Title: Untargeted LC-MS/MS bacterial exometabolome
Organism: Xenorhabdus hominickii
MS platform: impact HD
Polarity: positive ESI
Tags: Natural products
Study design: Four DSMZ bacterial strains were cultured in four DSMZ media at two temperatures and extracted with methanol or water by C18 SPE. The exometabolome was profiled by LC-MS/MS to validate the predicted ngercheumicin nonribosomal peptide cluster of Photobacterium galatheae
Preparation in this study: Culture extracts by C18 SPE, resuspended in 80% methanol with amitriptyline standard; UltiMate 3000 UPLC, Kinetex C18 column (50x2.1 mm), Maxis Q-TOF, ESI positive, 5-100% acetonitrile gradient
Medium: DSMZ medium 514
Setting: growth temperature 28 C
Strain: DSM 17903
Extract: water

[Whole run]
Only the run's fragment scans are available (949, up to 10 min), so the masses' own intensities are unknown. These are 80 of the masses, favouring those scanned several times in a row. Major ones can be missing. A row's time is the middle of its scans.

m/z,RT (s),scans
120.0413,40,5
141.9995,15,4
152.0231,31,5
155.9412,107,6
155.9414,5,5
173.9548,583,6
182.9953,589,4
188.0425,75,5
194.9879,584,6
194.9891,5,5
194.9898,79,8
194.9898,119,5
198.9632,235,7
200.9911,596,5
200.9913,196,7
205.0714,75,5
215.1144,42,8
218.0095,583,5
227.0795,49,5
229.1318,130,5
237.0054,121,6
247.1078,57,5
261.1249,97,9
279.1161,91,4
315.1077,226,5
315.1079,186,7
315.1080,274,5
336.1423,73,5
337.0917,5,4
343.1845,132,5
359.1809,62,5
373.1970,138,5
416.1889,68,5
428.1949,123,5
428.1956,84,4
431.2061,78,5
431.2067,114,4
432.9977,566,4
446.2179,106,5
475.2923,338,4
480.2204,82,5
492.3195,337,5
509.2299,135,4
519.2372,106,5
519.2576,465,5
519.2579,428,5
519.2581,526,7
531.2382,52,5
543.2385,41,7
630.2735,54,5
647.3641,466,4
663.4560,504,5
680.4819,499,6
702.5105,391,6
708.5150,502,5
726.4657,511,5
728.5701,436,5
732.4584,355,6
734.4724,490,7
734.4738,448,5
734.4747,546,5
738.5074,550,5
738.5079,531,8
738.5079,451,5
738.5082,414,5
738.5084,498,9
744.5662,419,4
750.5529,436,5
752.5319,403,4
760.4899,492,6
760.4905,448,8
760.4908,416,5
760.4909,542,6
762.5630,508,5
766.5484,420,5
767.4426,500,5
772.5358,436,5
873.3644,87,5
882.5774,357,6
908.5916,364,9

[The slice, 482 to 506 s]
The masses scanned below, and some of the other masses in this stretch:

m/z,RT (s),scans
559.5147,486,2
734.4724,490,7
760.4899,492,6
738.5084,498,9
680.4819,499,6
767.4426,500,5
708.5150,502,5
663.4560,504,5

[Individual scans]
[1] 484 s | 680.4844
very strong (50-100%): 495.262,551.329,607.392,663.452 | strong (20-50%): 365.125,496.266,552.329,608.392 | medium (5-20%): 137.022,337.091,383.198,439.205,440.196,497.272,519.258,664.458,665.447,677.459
[M+NH4]+ of C42H63O4P; probably Tris(2,4-di-tert-butylphenyl)phosphate, CC(C)(C)c1ccc(OP(=O)(Oc2ccc(C(C)(C)C)cc2C(C)(C)C)Oc2ccc(C(C)(C)C)cc2C(C)(C)C)c(C(C)(C)C)c1 or a near isomer. Confidence 0.72.
Candidates for C42H63O4P [M+NH4]+, with the chance of each:
- Tris(2,4-di-tert-butylphenyl)phosphate, CC(C)(C)c1ccc(OP(=O)(Oc2ccc(C(C)(C)C)cc2C(C)(C)C)Oc2ccc(C(C)(C)C)cc2C(C)(C)C)c(C(C)(C)C)c1 (48%)
- not listed (52%)
Annotated peaks:
- 663.452 C42H64O4P+ (NH3 lost)
- 607.392 C38H56O4P+ (C4H11N lost)
- 551.329 C34H48O4P+
- 495.262 C30H40O4P+
- 440.196 C25H31NO4P+
- 439.205 C26H32O4P+

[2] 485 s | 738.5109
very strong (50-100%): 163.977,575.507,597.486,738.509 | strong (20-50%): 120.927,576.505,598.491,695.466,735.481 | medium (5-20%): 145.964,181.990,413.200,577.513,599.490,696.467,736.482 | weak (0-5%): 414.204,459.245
Ion formula probably C41H73NO8P+.

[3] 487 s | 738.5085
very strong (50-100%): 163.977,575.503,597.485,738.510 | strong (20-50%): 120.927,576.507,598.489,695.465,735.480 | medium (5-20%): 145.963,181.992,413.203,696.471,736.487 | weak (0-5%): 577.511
Ion formula probably C41H73NO8P+.

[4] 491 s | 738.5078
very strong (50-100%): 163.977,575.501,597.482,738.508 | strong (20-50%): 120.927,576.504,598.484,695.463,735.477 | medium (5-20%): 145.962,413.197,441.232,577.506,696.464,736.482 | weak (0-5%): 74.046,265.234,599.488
Ion formula probably C41H73NO8P+. Confidence 0.57.
Annotated peaks:
- 738.508 precursor
- 695.463 C39H68O8P+ (C2H5N lost)
- 575.501 C37H67O4+

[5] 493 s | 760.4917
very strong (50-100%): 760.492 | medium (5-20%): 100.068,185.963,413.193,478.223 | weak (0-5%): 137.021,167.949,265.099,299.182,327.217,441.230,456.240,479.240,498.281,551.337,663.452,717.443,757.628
Ion formula probably C41H72NNaO8P+.

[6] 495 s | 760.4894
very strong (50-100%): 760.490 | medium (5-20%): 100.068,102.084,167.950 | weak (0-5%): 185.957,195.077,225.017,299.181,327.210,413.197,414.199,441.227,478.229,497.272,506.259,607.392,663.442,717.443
Ion formula probably C41H72NNaO8P+.

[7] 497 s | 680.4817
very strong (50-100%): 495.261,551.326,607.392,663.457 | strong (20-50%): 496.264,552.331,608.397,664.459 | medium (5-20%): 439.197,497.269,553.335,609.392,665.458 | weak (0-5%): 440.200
[M+NH4]+ of C42H63O4P; probably Tris(2,4-di-tert-butylphenyl)phosphate, CC(C)(C)c1ccc(OP(=O)(Oc2ccc(C(C)(C)C)cc2C(C)(C)C)Oc2ccc(C(C)(C)C)cc2C(C)(C)C)c(C(C)(C)C)c1 or a near isomer. Confidence 0.75. Likely class: Organic phosphoric acids and derivatives.
Candidates for C42H63O4P [M+NH4]+, with the chance of each:
- Tris(2,4-di-tert-butylphenyl)phosphate, CC(C)(C)c1ccc(OP(=O)(Oc2ccc(C(C)(C)C)cc2C(C)(C)C)Oc2ccc(C(C)(C)C)cc2C(C)(C)C)c(C(C)(C)C)c1 (50%)
- not listed (50%)
Annotated peaks:
- 663.457 C42H64O4P+ (NH3 lost)
- 607.392 C38H56O4P+ (C4H11N lost)
- 551.326 C34H48O4P+

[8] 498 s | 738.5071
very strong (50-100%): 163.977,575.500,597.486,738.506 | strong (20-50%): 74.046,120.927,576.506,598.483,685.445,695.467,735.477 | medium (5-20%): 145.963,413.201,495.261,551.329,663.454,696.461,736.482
Ion formula probably C41H73NO8P+.

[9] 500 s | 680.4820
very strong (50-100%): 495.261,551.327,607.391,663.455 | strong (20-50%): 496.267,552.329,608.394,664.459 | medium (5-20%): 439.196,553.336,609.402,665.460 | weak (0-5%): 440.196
[M+NH4]+ of C42H63O4P; best candidate, uncertain: Tris(2,4-di-tert-butylphenyl)phosphate, CC(C)(C)c1ccc(OP(=O)(Oc2ccc(C(C)(C)C)cc2C(C)(C)C)Oc2ccc(C(C)(C)C)cc2C(C)(C)C)c(C(C)(C)C)c1. Confidence 0.69. Likely class: Organic phosphoric acids and derivatives.
Candidates for C42H63O4P [M+NH4]+, with the chance of each:
- Tris(2,4-di-tert-butylphenyl)phosphate, CC(C)(C)c1ccc(OP(=O)(Oc2ccc(C(C)(C)C)cc2C(C)(C)C)Oc2ccc(C(C)(C)C)cc2C(C)(C)C)c(C(C)(C)C)c1 (69%)
- tris(3,5-ditert-butylphenyl) phosphate, CC(C)(C)c1cc(OP(=O)(Oc2cc(C(C)(C)C)cc(C(C)(C)C)c2)Oc2cc(C(C)(C)C)cc(C(C)(C)C)c2)cc(C(C)(C)C)c1 (4%)
- not listed (27%)
Annotated peaks:
- 663.455 C42H64O4P+ (NH3 lost)
- 609.402 C38H58O4P+ (C4H9N lost)
- 607.391 C38H56O4P+ (C4H11N lost)
- 551.327 C34H48O4P+
- 440.196 C25H31NO4P+

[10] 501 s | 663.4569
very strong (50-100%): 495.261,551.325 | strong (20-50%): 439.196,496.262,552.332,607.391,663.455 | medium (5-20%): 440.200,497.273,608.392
[M+H]+ of C42H63O4P, probably Tris(2,4-di-tert-butylphenyl)phosphate, CC(C)(C)c1ccc(OP(=O)(Oc2ccc(C(C)(C)C)cc2C(C)(C)C)Oc2ccc(C(C)(C)C)cc2C(C)(C)C)c(C(C)(C)C)c1.

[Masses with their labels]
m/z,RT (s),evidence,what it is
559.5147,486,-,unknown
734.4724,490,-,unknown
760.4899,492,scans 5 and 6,tentatively C41H72NNaO8P+
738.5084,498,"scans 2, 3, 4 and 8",tentatively C41H73NO8P+
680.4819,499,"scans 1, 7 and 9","likely Tris(2,4-di-tert-butylphenyl)phosphate or an isomer, C42H63O4P [M+NH4]+, usually a lab contaminant"
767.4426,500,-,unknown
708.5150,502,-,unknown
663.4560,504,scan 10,"likely Tris(2,4-di-tert-butylphenyl)phosphate, C42H63O4P [M+H]+, usually a lab contaminant"